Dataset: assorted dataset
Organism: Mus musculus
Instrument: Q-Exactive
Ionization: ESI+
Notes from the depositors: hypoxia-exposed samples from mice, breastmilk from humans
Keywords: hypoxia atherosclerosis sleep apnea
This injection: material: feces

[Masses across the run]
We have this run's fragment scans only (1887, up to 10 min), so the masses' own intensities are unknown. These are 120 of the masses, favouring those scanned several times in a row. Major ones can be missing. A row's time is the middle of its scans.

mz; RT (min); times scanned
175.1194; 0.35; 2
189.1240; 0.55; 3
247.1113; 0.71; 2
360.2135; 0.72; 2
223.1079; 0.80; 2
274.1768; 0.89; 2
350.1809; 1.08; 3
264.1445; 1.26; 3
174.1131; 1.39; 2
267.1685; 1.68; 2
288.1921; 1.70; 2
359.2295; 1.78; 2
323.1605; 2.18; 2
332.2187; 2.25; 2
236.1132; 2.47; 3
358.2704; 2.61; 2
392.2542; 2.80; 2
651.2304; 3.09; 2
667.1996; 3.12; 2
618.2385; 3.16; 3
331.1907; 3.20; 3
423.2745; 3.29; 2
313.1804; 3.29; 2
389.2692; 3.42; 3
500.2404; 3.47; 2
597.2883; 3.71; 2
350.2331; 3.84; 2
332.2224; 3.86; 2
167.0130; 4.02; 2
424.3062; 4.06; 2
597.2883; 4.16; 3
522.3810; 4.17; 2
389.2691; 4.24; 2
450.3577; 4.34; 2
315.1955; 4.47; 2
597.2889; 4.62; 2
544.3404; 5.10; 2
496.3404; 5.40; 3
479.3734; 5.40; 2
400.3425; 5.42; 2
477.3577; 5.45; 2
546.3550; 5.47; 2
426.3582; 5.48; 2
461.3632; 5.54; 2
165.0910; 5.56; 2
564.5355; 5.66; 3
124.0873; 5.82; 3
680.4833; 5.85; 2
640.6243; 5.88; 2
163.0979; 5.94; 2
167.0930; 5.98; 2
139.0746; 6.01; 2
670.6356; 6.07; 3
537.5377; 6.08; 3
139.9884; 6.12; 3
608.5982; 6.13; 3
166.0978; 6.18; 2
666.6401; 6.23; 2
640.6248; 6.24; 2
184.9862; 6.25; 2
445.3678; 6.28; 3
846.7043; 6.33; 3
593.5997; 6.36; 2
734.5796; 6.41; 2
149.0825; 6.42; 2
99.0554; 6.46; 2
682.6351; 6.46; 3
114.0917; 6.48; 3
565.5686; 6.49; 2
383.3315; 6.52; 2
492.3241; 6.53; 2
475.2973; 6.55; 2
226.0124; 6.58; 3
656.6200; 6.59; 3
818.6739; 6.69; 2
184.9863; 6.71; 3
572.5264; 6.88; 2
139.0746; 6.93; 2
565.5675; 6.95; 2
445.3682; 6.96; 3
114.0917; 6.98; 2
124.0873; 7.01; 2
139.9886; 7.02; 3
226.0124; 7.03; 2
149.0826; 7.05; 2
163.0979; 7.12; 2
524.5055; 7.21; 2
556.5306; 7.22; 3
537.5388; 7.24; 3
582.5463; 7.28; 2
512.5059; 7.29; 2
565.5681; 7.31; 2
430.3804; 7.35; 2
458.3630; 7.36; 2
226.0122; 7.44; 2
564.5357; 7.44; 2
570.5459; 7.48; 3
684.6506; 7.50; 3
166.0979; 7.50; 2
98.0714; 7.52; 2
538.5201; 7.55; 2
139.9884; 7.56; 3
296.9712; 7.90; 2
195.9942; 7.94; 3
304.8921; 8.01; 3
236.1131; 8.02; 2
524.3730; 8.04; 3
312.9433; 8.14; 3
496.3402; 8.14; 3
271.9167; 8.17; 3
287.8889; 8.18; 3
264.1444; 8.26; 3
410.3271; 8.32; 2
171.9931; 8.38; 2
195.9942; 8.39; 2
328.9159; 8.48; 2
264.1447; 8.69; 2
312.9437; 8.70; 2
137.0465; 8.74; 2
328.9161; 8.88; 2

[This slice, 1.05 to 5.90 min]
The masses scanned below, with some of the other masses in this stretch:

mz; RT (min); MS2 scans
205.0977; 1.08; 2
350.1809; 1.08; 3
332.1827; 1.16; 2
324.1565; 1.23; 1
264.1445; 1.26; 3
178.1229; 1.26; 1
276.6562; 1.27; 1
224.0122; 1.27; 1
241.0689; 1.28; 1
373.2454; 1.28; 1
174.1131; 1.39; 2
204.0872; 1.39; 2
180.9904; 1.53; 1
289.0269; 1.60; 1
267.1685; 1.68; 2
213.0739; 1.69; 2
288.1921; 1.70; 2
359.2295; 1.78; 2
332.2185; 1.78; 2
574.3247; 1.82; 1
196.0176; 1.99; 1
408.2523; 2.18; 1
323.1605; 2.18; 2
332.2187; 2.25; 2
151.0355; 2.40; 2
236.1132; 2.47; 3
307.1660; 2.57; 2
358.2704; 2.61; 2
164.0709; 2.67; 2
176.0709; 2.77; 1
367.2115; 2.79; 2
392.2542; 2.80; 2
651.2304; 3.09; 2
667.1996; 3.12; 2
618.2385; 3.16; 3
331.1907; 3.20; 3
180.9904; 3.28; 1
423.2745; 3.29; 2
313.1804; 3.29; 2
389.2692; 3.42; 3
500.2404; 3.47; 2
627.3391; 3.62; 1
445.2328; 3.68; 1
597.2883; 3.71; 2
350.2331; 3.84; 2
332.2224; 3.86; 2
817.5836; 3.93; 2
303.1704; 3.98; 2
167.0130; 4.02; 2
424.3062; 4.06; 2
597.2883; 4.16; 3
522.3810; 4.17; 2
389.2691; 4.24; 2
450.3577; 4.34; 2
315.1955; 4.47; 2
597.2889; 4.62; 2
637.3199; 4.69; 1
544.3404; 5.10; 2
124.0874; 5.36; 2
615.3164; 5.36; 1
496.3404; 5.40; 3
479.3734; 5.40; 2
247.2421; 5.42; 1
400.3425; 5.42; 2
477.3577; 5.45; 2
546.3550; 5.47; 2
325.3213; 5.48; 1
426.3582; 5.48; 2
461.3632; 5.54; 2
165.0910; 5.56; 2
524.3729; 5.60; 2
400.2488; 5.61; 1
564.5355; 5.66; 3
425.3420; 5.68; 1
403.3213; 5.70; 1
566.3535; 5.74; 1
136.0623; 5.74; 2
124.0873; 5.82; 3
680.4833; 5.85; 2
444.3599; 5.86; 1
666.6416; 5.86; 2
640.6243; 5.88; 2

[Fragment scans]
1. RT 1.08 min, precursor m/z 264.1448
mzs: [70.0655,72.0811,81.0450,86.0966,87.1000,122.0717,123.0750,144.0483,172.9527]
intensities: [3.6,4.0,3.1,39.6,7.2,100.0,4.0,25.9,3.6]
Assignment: Best ion formula, uncertain: C11H22NO6+. The call may need more than this one scan.

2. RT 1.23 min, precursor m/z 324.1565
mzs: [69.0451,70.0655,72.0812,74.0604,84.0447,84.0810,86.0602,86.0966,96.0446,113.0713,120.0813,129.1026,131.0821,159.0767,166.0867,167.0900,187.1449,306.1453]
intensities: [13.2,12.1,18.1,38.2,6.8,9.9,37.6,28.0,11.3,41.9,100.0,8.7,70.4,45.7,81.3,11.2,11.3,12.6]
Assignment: Tentatively Gly-Thr-Phe, CC(O)C(NC(=O)CN)C(=O)NC(Cc1ccccc1)C(=O)O or a related isomer (C15H21N3O5, [M+H]+). Confidence 0.63. Class: Carboxylic acids and derivatives.

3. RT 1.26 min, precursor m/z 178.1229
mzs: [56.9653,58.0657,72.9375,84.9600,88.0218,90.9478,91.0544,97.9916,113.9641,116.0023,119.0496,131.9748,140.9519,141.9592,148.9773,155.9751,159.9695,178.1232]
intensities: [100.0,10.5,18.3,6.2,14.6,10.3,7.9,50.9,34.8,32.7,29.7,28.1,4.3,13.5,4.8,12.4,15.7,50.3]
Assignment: Best ion formula, uncertain: C11H16NO+. The call may need more than this one scan. Some main peaks are unassigned, so the spectrum may be mixed.

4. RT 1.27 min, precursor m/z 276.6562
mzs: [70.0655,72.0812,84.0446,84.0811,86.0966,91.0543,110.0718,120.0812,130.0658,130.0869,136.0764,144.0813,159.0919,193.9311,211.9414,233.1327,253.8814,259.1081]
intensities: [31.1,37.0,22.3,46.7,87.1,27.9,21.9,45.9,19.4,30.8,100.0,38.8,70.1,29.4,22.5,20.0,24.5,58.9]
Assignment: Small ions: 72.0812 C4H10N+, 70.0655 C4H8N+.

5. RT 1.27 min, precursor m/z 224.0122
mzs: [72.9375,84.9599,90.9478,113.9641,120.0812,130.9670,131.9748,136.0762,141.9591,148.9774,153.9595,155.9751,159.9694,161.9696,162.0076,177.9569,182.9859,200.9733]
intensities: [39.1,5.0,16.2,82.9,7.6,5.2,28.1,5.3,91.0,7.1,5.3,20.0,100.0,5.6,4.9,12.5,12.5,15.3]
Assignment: Reads as inorganic or metal-containing ion. Confidence 0.80.

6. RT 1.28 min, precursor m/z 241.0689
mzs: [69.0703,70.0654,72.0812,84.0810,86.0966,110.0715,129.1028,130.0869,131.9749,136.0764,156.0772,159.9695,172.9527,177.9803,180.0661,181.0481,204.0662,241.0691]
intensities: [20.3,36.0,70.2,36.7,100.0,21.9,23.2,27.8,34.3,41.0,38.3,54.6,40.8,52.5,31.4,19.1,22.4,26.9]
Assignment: Mass differences fit C2H4O2 to 181.0481. Small ions: 136.0764 C8H10NO+, 110.0715 C5H8N3+, 70.0654 C4H8N+, 69.0703 C5H9+.

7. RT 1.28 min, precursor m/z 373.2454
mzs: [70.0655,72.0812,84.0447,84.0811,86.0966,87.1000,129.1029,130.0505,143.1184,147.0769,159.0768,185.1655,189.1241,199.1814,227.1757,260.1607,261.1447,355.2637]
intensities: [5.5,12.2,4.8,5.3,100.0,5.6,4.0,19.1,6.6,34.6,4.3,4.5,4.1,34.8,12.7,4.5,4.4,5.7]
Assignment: Tentatively Ile-Ile-Gln, CCC(C)C(N)C(=O)NC(C(=O)NC(CCC(N)=O)C(=O)O)C(C)CC or a related isomer (C17H32N4O5, [M+H]+). Confidence 0.52.
Possible structures for C17H32N4O5 [M+H]+ (probability): Ile-Ile-Gln, CCC(C)C(N)C(=O)NC(C(=O)NC(CCC(N)=O)C(=O)O)C(C)CC: 0.12; Ile-Leu-Gln, CCC(C)C(N)C(=O)NC(CC(C)C)C(=O)NC(CCC(N)=O)C(=O)O: 0.04; Leu-Leu-Gln, CC(C)CC(N)C(=O)NC(CC(C)C)C(=O)NC(CCC(N)=O)C(=O)O: 0.03; not listed: 0.81

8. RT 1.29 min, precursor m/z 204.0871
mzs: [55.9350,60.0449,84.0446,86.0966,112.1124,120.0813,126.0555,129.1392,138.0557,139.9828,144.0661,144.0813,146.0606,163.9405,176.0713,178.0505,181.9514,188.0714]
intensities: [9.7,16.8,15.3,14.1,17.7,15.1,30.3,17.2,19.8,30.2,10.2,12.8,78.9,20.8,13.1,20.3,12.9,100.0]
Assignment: Best ion formula, uncertain: C8H14NO5+. Some main peaks are unassigned, so the spectrum may be mixed.

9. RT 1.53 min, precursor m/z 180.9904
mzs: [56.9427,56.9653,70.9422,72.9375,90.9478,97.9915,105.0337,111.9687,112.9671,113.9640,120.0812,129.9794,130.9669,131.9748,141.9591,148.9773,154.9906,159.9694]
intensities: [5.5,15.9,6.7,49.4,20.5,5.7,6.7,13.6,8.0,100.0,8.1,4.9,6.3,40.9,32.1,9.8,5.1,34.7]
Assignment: Reads as inorganic or metal-containing ion. Confidence 0.80.

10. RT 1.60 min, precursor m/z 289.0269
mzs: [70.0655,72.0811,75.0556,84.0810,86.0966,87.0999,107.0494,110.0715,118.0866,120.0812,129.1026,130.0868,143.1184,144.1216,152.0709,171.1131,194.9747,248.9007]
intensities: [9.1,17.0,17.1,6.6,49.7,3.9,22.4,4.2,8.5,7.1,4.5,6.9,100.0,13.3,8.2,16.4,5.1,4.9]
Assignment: Small ions: 107.0494 C7H7O+, 86.0966 C5H12N+, 75.0556 C2H7N2O+, 72.0811 C4H10N+, 70.0655 C4H8N+.

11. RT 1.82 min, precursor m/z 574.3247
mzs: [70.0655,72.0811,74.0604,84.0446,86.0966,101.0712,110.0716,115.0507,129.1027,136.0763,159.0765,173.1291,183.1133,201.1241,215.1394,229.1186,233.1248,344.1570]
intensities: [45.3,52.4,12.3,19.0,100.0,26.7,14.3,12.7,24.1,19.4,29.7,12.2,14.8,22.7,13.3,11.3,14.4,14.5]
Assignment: Formula candidates: C29H44N5O7+, score 0.16. Small ions: 159.0765 C6H11N2O3+, 101.0712 C4H9N2O+, 86.0966 C5H12N+, 72.0811 C4H10N+, 70.0655 C4H8N+.

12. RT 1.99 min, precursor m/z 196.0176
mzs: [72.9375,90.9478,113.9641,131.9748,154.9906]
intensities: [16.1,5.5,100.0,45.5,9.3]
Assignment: Reads as inorganic or metal-containing ion. Confidence 0.80.

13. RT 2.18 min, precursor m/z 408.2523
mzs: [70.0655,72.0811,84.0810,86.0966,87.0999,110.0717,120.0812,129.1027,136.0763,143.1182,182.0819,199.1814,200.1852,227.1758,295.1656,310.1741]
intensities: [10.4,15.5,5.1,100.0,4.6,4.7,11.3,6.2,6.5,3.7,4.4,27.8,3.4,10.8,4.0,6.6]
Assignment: Small ions: 136.0763 C8H10NO+, 120.0812 C8H10N+, 86.0966 C5H12N+, 72.0811 C4H10N+, 70.0655 C4H8N+.

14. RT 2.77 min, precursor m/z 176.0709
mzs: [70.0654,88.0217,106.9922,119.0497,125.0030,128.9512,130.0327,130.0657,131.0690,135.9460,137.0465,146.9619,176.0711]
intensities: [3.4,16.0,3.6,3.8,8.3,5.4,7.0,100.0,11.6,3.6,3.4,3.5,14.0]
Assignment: Likely Indole-3-acetic acid, O=C(O)Cc1c[nH]c2ccccc12 (C10H9NO2, [M+H]+). Confidence 0.79. Class: Indoles and derivatives.
Possible structures for C10H9NO2 [M+H]+ (probability): Indole-3-acetic acid, O=C(O)Cc1c[nH]c2ccccc12: 0.79; not listed: 0.21

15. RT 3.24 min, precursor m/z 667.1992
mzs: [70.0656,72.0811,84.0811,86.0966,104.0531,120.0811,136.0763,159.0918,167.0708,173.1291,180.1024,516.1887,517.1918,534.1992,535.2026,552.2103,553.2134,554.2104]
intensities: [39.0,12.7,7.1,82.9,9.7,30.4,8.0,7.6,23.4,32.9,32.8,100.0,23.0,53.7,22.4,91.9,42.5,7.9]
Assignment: Small ions: 173.1291 C8H17N2O2+, 120.0811 C8H10N+, 86.0966 C5H12N+, 72.0811 C4H10N+, 70.0656 C4H8N+.

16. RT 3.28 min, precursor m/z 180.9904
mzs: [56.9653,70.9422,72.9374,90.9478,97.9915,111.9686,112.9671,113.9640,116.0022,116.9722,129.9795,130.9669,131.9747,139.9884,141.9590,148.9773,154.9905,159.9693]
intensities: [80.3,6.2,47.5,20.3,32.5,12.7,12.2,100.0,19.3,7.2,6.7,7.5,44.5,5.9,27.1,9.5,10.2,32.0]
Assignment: Reads as inorganic or metal-containing ion. Confidence 0.80.

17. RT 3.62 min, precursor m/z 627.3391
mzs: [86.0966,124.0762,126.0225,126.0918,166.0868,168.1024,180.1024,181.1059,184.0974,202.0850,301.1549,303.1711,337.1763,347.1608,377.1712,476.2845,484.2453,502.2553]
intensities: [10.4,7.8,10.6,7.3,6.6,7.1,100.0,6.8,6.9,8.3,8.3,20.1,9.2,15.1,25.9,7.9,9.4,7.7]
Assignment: C33H47N4O8+; most likely C33H46N4O8 as [M+H]+. No structure assigned. Confidence 0.87.

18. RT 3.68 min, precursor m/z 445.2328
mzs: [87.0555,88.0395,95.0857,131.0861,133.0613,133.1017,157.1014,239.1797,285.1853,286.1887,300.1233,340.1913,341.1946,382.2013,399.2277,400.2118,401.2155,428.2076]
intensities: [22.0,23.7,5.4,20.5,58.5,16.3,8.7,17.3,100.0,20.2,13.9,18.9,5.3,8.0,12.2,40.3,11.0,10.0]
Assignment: C24H33N2O6+; most likely C24H32N2O6 as [M+H]+. No structure assigned. Confidence 0.76.

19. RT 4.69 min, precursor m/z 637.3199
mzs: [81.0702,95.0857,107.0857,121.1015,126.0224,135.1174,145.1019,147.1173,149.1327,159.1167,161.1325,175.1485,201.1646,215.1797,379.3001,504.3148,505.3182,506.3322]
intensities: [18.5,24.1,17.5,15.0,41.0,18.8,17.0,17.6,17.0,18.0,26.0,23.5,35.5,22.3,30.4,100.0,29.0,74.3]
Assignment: Small ions: 161.1325 C12H17+, 159.1167 C12H15+, 135.1174 C10H15+, 95.0857 C7H11+, 81.0702 C6H9+.

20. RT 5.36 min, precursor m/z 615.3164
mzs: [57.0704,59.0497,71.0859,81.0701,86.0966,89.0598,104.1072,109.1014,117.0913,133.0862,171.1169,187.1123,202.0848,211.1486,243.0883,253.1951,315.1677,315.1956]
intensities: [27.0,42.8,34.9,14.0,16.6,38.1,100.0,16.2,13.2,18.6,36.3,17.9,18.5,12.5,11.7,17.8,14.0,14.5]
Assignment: C33H44N4NaO6+; most likely C33H44N4O6 as [M+Na]+. No structure assigned. Confidence 0.90. Class: Tetrapyrroles and derivatives. A better scan would help confirm this.
Possible structures for C33H44N4O6 [M+Na]+ (probability): C=CC1=C(C)C(Cc2[nH]c(CC3=C(CCC(=O)O)C(C)C(=CC4NC(=O)C(C)C4CC)N3)c(CCC(=O)O)c2C)NC1=O: 0.13; not listed: 0.87

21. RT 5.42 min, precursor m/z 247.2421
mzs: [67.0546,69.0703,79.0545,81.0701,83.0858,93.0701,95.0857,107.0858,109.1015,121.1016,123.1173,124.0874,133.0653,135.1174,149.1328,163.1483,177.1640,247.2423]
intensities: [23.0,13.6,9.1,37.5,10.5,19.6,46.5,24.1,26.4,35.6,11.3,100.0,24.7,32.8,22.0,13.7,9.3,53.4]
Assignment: Ion formula C18H31+; adduct and structure open. Confidence 1.00.
Possible structures (probability): octadeca-7,9,12-trien-6-ol, CCCCCC=CCC=CC=CC(O)CCCCC as [M+H-H2O]+: 0.16; octadeca-9,12,15-trien-8-ol, CCC=CCC=CCC=CC(O)CCCCCCC as [M+H-H2O]+: 0.08; octadeca-3,6,9,12-tetraene, CCC=CCC=CCC=CCC=CCCCCC as [M+H]+: 0.06; not listed: 0.70

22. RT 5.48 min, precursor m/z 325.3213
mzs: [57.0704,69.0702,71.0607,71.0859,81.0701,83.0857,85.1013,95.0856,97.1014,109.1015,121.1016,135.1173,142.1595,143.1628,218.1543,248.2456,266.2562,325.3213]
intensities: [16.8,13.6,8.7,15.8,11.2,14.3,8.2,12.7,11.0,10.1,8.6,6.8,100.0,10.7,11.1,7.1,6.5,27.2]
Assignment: Formula candidates: C20H41N2O+, score 0.55. If right, neutral C20H40N2O, [M+H]+. Small ions: 142.1595 C9H20N+, 83.0857 C6H11+, 71.0859 C5H11+, 69.0702 C5H9+, 57.0704 C4H9+.

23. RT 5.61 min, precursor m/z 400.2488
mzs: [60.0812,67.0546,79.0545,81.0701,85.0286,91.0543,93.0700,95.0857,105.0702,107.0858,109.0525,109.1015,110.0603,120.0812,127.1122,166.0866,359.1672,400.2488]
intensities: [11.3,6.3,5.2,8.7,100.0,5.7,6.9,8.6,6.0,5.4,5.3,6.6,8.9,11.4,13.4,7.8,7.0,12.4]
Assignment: Tentatively the lipid CAR 17:7 (C24H33NO4, [M+H]+). Confidence 0.75.

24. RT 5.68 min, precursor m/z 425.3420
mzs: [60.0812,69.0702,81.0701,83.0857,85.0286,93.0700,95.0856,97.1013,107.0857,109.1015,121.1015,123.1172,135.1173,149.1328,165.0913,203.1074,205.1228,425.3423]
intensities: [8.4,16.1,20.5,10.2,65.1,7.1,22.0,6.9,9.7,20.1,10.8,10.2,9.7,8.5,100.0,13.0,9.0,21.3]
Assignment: Tentatively alpha-Tocotrienol, CC(C)=CCCC(C)=CCCC(C)=CCCC1(C)CCc2c(C)c(O)c(C)c(C)c2O1 or a related isomer (C29H44O2, [M+H]+). Confidence 0.52. Class: Prenol lipids.
Possible structures for C29H44O2 [M+H]+ (probability): alpha-Tocotrienol, CC(C)=CCCC(C)=CCCC(C)=CCCC1(C)CCc2c(C)c(O)c(C)c(C)c2O1: 0.42; C=C(CCC=C(C)CCC=C(C)CCC=C(C)C)CCc1c(C)c(O)c(C)c(C)c1O: 0.06; C=CC(=C(C)CCC=C(C)CCCC(C)C)C1(C)CCc2c(C)c(O)c(C)c(C)c2O1: 0.04; not listed: 0.48

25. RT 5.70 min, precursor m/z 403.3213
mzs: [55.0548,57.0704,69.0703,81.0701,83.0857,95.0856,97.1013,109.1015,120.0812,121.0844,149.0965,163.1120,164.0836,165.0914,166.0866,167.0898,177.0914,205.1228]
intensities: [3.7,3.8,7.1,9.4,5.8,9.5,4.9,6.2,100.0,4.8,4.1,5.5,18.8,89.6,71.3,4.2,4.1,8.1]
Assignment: Small ions: 120.0812 C8H10N+, 109.1015 C8H13+, 95.0856 C7H11+, 81.0701 C6H9+, 69.0703 C5H9+.

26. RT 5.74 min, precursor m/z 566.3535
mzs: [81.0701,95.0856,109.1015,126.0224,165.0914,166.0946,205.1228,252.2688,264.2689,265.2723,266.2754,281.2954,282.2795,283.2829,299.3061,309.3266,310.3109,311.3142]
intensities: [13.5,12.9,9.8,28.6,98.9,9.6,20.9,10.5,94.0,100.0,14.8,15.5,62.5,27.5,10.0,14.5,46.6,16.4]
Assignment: Small ions: 109.1015 C8H13+, 95.0856 C7H11+, 81.0701 C6H9+.

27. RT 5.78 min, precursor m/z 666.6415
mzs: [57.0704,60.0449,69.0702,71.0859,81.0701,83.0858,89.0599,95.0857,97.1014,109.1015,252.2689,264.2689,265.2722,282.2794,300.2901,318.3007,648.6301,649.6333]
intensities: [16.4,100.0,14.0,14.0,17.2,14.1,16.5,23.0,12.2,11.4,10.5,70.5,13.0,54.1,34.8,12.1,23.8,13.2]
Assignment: C42H84NO4+; most likely C42H83NO4 as [M+H]+. No structure assigned. Confidence 0.99. Class: Sphingolipids.

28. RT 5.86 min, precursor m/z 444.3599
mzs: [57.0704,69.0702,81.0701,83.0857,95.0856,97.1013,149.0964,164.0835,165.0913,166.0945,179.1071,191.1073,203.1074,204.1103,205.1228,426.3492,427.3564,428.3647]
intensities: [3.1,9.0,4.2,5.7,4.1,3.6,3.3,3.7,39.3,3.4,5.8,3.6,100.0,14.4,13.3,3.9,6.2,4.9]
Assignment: Formula candidates: C27H46N3O2+, score 0.62. If right, neutral C27H45N3O2, [M+H]+. Small ions: 83.0857 C6H11+, 69.0702 C5H9+.

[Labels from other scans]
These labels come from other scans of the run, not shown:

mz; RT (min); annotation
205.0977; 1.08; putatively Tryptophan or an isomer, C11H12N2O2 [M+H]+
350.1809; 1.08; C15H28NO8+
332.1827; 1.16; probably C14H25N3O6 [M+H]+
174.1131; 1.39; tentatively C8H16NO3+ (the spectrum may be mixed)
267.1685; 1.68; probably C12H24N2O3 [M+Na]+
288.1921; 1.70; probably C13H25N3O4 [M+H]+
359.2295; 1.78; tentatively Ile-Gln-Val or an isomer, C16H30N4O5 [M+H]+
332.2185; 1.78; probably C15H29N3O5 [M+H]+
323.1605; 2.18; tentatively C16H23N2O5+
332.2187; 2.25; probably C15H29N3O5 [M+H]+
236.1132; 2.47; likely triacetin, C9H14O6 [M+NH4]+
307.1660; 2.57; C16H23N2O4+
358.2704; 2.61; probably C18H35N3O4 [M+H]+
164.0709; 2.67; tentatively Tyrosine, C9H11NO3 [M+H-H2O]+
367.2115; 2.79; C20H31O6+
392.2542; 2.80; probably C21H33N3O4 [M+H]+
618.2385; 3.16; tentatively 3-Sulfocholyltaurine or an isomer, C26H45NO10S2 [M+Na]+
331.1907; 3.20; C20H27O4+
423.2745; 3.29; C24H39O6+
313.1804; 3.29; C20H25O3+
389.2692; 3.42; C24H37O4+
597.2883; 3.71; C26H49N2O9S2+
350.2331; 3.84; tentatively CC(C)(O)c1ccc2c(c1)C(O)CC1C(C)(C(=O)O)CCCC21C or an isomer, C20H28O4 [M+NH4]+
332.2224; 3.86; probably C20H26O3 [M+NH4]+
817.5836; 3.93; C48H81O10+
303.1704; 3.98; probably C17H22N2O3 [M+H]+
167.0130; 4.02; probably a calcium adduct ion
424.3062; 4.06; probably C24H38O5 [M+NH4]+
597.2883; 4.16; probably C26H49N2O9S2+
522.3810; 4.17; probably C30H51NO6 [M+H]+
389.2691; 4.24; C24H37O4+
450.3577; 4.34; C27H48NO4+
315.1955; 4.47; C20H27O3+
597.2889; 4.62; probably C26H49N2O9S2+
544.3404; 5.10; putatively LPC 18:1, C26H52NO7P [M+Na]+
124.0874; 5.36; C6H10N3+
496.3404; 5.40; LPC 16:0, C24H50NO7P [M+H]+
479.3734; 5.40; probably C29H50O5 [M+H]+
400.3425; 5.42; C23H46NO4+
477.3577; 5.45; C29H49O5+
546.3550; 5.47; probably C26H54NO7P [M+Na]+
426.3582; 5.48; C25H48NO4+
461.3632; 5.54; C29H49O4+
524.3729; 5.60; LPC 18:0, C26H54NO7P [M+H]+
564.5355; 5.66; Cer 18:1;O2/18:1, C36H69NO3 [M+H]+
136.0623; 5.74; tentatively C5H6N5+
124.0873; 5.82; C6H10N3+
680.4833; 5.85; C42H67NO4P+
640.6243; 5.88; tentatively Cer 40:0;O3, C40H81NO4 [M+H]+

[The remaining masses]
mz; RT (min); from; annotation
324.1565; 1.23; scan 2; tentatively Gly-Thr-Phe or an isomer, C15H21N3O5 [M+H]+
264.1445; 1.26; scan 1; tentatively C11H22NO6+
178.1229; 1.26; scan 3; tentatively C11H16NO+ (the spectrum may be mixed)
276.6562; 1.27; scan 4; no label
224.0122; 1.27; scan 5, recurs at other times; probably an inorganic or metal-containing ion (perhaps background, or a peak's tail)
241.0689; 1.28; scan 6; no label
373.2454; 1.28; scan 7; tentatively Ile-Ile-Gln or an isomer, C17H32N4O5 [M+H]+
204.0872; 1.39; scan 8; tentatively C8H14NO5+ (the spectrum may be mixed)
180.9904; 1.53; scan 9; probably an inorganic or metal-containing ion
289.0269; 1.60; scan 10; no label
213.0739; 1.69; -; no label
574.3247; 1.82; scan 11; no label
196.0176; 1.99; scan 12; probably an inorganic or metal-containing ion
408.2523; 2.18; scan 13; no label
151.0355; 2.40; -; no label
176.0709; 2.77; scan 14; likely Indole-3-acetic acid, C10H9NO2 [M+H]+
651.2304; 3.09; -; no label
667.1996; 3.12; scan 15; no label
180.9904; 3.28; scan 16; probably an inorganic or metal-containing ion
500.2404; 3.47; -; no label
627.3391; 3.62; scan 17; probably C33H46N4O8 [M+H]+
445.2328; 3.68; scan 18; probably C24H32N2O6 [M+H]+
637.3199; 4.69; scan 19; no label
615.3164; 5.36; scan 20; probably C33H44N4O6 [M+Na]+
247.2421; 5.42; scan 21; C18H31+
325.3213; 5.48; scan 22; no label
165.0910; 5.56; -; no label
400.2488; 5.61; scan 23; tentatively CAR 17:7, C24H33NO4 [M+H]+
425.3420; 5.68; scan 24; tentatively alpha-Tocotrienol or an isomer, C29H44O2 [M+H]+
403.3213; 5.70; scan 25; no label
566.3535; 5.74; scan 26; no label
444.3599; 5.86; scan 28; no label
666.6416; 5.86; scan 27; probably C42H83NO4 [M+H]+